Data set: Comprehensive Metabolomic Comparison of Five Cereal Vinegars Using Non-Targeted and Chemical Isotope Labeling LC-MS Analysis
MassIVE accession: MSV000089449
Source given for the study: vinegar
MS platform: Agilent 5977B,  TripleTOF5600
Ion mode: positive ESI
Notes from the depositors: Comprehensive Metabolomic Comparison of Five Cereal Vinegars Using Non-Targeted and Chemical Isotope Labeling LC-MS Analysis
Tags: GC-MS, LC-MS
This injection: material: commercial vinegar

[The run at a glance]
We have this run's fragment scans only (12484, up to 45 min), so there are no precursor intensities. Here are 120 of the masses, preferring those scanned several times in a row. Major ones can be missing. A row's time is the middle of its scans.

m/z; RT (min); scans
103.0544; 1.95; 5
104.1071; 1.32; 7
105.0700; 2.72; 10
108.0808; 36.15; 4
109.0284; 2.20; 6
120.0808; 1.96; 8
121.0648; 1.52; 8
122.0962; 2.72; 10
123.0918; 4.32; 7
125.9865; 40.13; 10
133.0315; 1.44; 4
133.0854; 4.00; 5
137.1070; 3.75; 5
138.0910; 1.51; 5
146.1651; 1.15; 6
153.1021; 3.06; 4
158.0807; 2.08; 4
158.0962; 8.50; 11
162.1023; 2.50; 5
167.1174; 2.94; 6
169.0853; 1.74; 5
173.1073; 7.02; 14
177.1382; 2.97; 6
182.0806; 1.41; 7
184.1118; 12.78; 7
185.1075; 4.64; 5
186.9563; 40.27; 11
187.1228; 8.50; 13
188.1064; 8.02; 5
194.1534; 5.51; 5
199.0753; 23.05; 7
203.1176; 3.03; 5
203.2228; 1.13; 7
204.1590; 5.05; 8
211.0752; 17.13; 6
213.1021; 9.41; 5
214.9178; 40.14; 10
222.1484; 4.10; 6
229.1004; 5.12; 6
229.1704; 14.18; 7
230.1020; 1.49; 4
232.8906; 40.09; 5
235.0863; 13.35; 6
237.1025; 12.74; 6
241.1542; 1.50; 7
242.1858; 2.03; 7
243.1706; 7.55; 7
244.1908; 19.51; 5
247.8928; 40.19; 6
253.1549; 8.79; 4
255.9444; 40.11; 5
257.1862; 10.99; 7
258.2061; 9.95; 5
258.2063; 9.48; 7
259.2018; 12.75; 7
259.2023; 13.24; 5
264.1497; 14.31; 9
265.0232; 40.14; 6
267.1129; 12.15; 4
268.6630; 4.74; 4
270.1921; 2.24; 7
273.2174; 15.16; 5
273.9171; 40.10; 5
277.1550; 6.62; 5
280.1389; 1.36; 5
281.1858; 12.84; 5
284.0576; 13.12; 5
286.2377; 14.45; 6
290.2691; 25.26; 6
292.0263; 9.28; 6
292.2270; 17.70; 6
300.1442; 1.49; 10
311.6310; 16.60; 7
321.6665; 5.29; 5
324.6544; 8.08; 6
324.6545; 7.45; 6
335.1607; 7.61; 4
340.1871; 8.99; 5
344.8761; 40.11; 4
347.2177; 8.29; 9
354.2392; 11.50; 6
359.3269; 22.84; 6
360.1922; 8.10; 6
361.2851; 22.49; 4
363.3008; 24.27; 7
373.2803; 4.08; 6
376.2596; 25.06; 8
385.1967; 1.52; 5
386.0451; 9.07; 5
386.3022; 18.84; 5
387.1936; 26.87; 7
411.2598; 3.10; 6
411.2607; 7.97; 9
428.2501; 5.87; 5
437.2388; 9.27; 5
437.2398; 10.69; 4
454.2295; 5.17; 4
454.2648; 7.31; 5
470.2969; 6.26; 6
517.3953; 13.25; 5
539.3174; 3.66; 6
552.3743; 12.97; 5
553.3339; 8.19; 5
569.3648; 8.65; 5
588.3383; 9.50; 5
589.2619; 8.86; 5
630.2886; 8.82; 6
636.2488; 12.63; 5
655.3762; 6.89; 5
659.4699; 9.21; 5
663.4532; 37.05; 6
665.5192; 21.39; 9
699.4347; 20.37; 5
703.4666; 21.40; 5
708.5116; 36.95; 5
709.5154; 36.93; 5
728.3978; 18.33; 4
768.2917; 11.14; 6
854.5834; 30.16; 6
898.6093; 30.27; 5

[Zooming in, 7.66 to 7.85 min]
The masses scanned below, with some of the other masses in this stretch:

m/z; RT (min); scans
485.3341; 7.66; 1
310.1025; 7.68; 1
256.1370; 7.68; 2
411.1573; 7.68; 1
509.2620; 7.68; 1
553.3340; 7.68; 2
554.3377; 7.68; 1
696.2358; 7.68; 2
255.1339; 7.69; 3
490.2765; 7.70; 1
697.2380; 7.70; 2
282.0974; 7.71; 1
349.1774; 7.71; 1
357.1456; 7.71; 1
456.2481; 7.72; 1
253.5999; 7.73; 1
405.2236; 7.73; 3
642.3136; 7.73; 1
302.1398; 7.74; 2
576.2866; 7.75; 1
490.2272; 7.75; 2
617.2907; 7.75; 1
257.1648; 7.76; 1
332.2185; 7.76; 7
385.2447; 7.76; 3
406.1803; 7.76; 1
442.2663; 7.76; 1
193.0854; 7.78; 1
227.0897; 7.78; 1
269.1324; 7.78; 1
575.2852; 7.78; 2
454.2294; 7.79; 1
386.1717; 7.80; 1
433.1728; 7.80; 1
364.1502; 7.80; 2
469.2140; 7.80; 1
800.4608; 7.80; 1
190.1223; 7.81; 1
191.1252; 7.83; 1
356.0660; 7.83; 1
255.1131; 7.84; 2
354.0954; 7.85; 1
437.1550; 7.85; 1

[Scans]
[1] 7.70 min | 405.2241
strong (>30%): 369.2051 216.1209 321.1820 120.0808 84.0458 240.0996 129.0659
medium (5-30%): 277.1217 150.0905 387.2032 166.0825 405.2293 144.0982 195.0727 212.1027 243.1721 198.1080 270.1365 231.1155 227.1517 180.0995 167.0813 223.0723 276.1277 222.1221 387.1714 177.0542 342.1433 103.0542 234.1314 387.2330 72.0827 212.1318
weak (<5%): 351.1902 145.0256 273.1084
Losses from the precursor: 2 H2O to 369.2051, C6H10O5 to 243.1721. Fragments with one fitting formula: 120.0808 C8H10N+, 103.0542 C8H7+. Often a marker: 120.0808 (phenylalanine immonium); isomers are possible.

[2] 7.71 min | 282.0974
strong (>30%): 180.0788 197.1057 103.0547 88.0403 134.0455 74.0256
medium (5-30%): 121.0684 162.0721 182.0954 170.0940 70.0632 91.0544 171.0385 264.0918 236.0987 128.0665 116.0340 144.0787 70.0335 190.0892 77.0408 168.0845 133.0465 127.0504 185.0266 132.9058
Likely formula C13H15NO6 ([M+H]+, ion C13H16NO6+). Class: Carboxylic acids and derivatives.
Ranked candidates for C13H15NO6 [M+H]+:
- 0.11 2-[bis(carboxymethyl)amino]-3-phenylpropanoic acid, O=C(O)CN(CC(=O)O)C(Cc1ccccc1)C(=O)O
- 0.08 2-[[2-(4-methoxyphenyl)acetyl]amino]butanedioic acid, COc1ccc(CC(=O)NC(CC(=O)O)C(=O)O)cc1
- 0.07 2-[3-(2-hydroxyphenyl)propanoylamino]butanedioic acid, O=C(O)CC(NC(=O)CCc1ccccc1O)C(=O)O
- 0.03 O=C(O)CC(NC(=O)C(CO)c1ccccc1)C(=O)O (in silico)
- 0.71 not listed
Annotated peaks:
- 197.1057 C10H15NO3+•
- 180.0788 C10H12O3+•
- 134.0455 C4H8NO4+ (C9H8O2 lost)
- 116.0340 C4H6NO3+ (C9H10O3 lost)
- 103.0547 C8H7+ (C5H9NO6 lost)
- 91.0544 C7H7+ (C6H9NO6 lost)
- 88.0403 C3H6NO2+ (C10H10O4 lost)

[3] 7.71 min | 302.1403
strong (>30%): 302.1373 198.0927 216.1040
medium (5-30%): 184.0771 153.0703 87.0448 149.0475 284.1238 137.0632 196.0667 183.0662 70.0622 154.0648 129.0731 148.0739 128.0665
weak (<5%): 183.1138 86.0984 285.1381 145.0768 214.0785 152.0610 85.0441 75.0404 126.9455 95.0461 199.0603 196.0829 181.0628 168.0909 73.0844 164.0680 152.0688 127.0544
Fragments with one fitting formula: 87.0448 C4H7O2+. Ranked ion formulas (unconfirmed): C14H24NO4S+, score 0.09.

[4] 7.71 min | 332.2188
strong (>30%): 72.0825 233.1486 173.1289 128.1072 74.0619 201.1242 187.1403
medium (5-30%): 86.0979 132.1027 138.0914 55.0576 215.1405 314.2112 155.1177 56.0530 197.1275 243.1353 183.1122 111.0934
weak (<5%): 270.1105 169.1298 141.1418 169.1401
The ion is C15H30N3O5+. Class: Polypeptides.
Annotated peaks:
- 243.1353 C11H19N2O4+ (C4H11NO lost)
- 233.1486 C10H21N2O4+ (C5H9NO lost)
- 215.1405 C10H19N2O3+ (C5H11NO2 lost)
- 201.1242 C9H17N2O3+ (C6H13NO2 lost)
- 197.1275 C10H17N2O2+ (C5H13NO3 lost)
- 183.1122 C9H15N2O2+ (C6H15NO3 lost)
- 173.1289 C8H17N2O2+ (C7H13NO3 lost)
- 155.1177 C8H15N2O+ (C7H15NO4 lost)
- 138.0914 C8H12NO+ (C7H18N2O4 lost)
- 132.1027 C6H14NO2+
- 128.1072 C7H14NO+

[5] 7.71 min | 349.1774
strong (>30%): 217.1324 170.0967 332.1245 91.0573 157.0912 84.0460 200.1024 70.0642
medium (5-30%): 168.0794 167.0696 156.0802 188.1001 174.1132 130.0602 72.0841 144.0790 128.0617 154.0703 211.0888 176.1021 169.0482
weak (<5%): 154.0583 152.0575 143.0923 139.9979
Fragments with one fitting formula: 170.0967 C12H12N+, 70.0642 C4H8N+. Often a marker: 70.0642 (proline immonium); isomers are possible.

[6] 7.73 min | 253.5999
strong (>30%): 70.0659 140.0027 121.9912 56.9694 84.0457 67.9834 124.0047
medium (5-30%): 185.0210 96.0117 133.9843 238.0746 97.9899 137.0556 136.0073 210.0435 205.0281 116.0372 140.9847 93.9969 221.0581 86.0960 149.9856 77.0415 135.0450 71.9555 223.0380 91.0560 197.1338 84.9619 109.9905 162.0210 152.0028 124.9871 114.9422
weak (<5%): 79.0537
Unassigned.

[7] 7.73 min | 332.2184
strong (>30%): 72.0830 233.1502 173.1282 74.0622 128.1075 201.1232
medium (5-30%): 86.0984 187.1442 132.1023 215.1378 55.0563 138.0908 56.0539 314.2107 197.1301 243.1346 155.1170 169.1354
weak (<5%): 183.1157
The ion is C15H30N3O5+. Class: Polypeptides.
Annotated peaks:
- 243.1346 C11H19N2O4+ (C4H11NO lost)
- 233.1502 C10H21N2O4+ (C5H9NO lost)
- 215.1378 C10H19N2O3+ (C5H11NO2 lost)
- 201.1232 C9H17N2O3+ (C6H13NO2 lost)
- 187.1442 C9H19N2O2+ (C6H11NO3 lost)
- 183.1157 C14H15+
- 173.1282 C8H17N2O2+ (C7H13NO3 lost)
- 155.1170 C8H15N2O+ (C7H15NO4 lost)
- 138.0908 C8H12NO+ (C7H18N2O4 lost)
- 132.1023 C6H14NO2+
- 128.1075 C7H14NO+

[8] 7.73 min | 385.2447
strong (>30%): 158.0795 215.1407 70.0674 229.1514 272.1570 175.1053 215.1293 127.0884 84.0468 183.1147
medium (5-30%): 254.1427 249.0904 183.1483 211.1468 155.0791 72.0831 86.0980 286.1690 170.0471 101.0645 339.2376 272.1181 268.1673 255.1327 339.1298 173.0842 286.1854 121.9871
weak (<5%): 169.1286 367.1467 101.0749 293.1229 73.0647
Tentative composition C18H33N4O5+.

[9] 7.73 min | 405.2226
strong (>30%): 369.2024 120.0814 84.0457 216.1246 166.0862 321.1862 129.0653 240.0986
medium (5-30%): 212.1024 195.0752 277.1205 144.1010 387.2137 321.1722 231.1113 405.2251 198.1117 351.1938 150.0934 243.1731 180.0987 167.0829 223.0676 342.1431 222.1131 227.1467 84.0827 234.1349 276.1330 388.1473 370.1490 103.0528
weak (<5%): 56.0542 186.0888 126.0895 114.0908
Losses from the precursor: H2O to 387.2137, 2 H2O to 369.2024. Fragments with one fitting formula: 120.0814 C8H10N+. Often a marker: 120.0814 (phenylalanine immonium); isomers are possible.

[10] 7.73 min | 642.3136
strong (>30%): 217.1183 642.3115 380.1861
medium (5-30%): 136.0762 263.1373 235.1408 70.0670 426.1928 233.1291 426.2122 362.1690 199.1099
Likely formula C32H43N5O9 ([M+H]+, ion C32H44N5O9+). Class: Polypeptides.
Ranked candidates for C32H43N5O9 [M+H]+:
- 0.11 CC(C)C(NC(=O)C(N)Cc1ccc(O)cc1)C(=O)NC(Cc1ccc(O)cc1)C(=O)N1CCCC1C(=O)NC(C(=O)O)C(C)O (in silico)
- 0.89 not listed
Annotated peaks:
- 642.3115 C32H44N5O9+ precursor
- 426.1928 C24H28NO6+
- 380.1861 C23H26NO4+
- 235.1408 C8H19N4O4+
- 233.1291 C13H17N2O2+
- 217.1183 C9H17N2O4+
- 136.0762 C8H10NO+

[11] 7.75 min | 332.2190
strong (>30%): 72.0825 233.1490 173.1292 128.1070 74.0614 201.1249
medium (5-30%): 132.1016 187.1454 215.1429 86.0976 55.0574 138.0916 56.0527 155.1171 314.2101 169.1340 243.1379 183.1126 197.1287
The ion is C15H30N3O5+. Class: Polypeptides.
Annotated peaks:
- 233.1490 C10H21N2O4+ (C5H9NO lost)
- 215.1429 C13H17N3+•
- 201.1249 C9H17N2O3+ (C6H13NO2 lost)
- 197.1287 C10H17N2O2+ (C5H13NO3 lost)
- 187.1454 C9H19N2O2+ (C6H11NO3 lost)
- 183.1126 C9H15N2O2+ (C6H15NO3 lost)
- 173.1292 C8H17N2O2+ (C7H13NO3 lost)
- 169.1340 C9H17N2O+ (C6H13NO4 lost)
- 155.1171 C8H15N2O+ (C7H15NO4 lost)
- 138.0916 C8H12NO+ (C7H18N2O4 lost)
- 132.1016 C6H14NO2+
- 128.1070 C7H14NO+
- 86.0976 C5H12N+

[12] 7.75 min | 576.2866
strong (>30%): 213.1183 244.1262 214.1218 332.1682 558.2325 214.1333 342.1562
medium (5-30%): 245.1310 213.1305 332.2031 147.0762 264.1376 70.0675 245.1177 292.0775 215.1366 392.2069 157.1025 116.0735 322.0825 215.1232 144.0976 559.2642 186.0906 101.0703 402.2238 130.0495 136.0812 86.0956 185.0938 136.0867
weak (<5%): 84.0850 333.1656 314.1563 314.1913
Fragments with one fitting formula: 157.1025 C12H13+, 130.0495 C5H8NO3+, 101.0703 C4H9N2O+, 86.0956 C5H12N+.

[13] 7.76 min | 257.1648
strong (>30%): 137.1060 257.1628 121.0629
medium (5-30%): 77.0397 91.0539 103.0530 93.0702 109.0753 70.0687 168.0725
Fragments with one fitting formula: 93.0702 C7H9+, 91.0539 C7H7+, 77.0397 C6H5+. Often a marker: 91.0539 (benzyl or tropylium); isomers are possible.

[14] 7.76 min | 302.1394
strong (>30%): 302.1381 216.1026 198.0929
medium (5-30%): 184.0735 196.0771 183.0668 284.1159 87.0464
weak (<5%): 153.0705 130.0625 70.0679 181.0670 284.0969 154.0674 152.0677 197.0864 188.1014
Likely formula C17H19NO4 ([M+H]+, ion C17H20NO4+).
Annotated peaks:
- 302.1381 C17H20NO4+ precursor
- 216.1026 C13H14NO2+ (C4H6O2 lost)
- 196.0771 C13H10NO+ (C4H10O3 lost)
- 183.0668 C12H9NO+•
- 153.0705 C12H9+ (C5H11NO4 lost)

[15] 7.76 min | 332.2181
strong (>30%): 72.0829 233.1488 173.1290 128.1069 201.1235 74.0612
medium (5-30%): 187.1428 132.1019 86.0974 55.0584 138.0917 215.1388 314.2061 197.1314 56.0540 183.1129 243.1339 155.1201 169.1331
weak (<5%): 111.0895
The ion is C15H30N3O5+. Class: Polypeptides.
Annotated peaks:
- 314.2061 C15H28N3O4+ (H2O lost)
- 243.1339 C11H19N2O4+ (C4H11NO lost)
- 233.1488 C10H21N2O4+ (C5H9NO lost)
- 215.1388 C10H19N2O3+ (C5H11NO2 lost)
- 201.1235 C9H17N2O3+ (C6H13NO2 lost)
- 187.1428 C9H19N2O2+ (C6H11NO3 lost)
- 183.1129 C9H15N2O2+ (C6H15NO3 lost)
- 173.1290 C8H17N2O2+ (C7H13NO3 lost)
- 169.1331 C9H17N2O+ (C6H13NO4 lost)
- 138.0917 C8H12NO+ (C7H18N2O4 lost)
- 132.1019 C6H14NO2+
- 128.1069 C7H14NO+
- 86.0974 C5H12N+
- 74.0612 C3H8NO+

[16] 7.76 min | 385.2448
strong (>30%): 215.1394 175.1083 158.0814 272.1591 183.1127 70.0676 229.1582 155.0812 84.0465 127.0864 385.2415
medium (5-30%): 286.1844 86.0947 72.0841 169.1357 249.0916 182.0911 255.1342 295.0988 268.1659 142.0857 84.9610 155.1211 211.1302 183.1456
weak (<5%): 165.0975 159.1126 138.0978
Tentative composition C18H33N4O5+.
Annotated peaks:
- 385.2415 C18H33N4O5+ precursor
- 272.1591 C12H22N3O4+ (C6H11NO lost)
- 268.1659 C13H22N3O3+ (C5H11NO2 lost)
- 255.1342 C12H19N2O4+ (C6H14N2O lost)
- 229.1582 C16H21O+
- 215.1394 C10H19N2O3+ (C8H14N2O2 lost)
- 211.1302 C7H19N2O5+ (C11H14N2 lost)
- 183.1127 C9H15N2O2+
- 182.0911 C8H12N3O2+
- 175.1083 C7H15N2O3+
- 165.0975 C4H13N4O3+
- 159.1126 C7H15N2O2+
- 158.0814 C7H12NO3+
- 155.0812 C7H11N2O2+
- 142.0857 C7H12NO2+
- 127.0864 C6H11N2O+

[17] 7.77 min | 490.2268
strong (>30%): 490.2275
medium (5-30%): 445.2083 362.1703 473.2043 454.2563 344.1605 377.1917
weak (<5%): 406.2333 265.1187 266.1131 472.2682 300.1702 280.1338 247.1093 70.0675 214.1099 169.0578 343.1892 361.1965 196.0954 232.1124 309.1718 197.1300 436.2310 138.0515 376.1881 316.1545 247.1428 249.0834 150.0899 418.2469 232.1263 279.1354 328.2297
Likely formula C21H33N5O7 ([M+Na]+, ion C21H33N5NaO7+). Class: Polypeptides. This ion alone may not settle the call.
Annotated peaks:
- 490.2275 C21H33N5NaO7+ precursor
- 473.2043 C21H30N4NaO7+ (NH3 lost)
- 445.2083 C20H30N4NaO6+ (CH3NO lost)
- 376.1881 C19H26N3O5+ (C2H7N2NaO2 lost)
- 280.1338 C18H18NO2+
- 232.1263 C7H19N3NaO4+
- 232.1124 C17H14N+

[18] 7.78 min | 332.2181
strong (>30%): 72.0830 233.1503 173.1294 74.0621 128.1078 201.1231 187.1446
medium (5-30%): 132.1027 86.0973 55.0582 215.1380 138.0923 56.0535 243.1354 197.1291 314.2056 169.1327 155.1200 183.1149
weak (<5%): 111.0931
The ion is C15H30N3O5+. Class: Polypeptides.
Annotated peaks:
- 314.2056 C15H28N3O4+ (H2O lost)
- 243.1354 C11H19N2O4+ (C4H11NO lost)
- 233.1503 C10H21N2O4+ (C5H9NO lost)
- 215.1380 C10H19N2O3+ (C5H11NO2 lost)
- 201.1231 C9H17N2O3+ (C6H13NO2 lost)
- 197.1291 C10H17N2O2+ (C5H13NO3 lost)
- 187.1446 C9H19N2O2+ (C6H11NO3 lost)
- 173.1294 C8H17N2O2+ (C7H13NO3 lost)
- 169.1327 C9H17N2O+ (C6H13NO4 lost)
- 138.0923 C8H12NO+ (C7H18N2O4 lost)
- 132.1027 C6H14NO2+
- 128.1078 C7H14NO+
- 86.0973 C5H12N+

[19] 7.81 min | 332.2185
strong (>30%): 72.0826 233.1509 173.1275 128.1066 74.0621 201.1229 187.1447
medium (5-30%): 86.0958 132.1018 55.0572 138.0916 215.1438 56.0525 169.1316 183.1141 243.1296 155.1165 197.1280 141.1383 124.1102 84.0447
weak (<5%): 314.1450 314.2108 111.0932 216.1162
The ion is C15H30N3O5+. Class: Polypeptides.
Annotated peaks:
- 233.1509 C10H21N2O4+ (C5H9NO lost)
- 201.1229 C9H17N2O3+ (C6H13NO2 lost)
- 197.1280 C10H17N2O2+ (C5H13NO3 lost)
- 187.1447 C9H19N2O2+ (C6H11NO3 lost)
- 183.1141 C9H15N2O2+ (C6H15NO3 lost)
- 173.1275 C8H17N2O2+ (C7H13NO3 lost)
- 141.1383 C8H17N2+ (C7H13NO5 lost)
- 138.0916 C8H12NO+ (C7H18N2O4 lost)
- 132.1018 C6H14NO2+
- 128.1066 C7H14NO+
- 86.0958 C5H12N+
- 84.0447 C4H6NO+

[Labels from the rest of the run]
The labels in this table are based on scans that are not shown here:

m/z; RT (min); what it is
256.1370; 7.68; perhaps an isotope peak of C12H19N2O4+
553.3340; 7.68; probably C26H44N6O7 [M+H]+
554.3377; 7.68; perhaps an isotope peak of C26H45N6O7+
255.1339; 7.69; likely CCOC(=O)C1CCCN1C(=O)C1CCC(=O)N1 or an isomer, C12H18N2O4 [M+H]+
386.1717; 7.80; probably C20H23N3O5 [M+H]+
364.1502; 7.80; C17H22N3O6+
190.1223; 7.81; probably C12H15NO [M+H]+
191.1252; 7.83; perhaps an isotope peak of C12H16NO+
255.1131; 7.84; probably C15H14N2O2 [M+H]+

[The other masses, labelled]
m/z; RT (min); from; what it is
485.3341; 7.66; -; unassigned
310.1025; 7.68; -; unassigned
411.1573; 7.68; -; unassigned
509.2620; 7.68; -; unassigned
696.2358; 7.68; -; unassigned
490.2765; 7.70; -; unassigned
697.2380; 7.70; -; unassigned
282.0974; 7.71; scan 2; probably C13H15NO6 [M+H]+
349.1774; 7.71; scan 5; unassigned
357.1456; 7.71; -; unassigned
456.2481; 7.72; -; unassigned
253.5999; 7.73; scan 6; unassigned
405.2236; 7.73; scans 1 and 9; unassigned
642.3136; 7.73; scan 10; probably C32H43N5O9 [M+H]+
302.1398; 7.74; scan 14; probably C17H19NO4 [M+H]+
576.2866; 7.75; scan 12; unassigned
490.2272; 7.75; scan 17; probably C21H33N5O7 [M+Na]+
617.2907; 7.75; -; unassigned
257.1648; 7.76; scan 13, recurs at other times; unassigned (perhaps background, or a peak's tail)
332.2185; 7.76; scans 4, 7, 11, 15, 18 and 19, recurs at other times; C15H30N3O5+ (perhaps background, or a peak's tail)
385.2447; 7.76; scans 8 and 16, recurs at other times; tentatively C18H33N4O5+ (perhaps background, or a peak's tail)
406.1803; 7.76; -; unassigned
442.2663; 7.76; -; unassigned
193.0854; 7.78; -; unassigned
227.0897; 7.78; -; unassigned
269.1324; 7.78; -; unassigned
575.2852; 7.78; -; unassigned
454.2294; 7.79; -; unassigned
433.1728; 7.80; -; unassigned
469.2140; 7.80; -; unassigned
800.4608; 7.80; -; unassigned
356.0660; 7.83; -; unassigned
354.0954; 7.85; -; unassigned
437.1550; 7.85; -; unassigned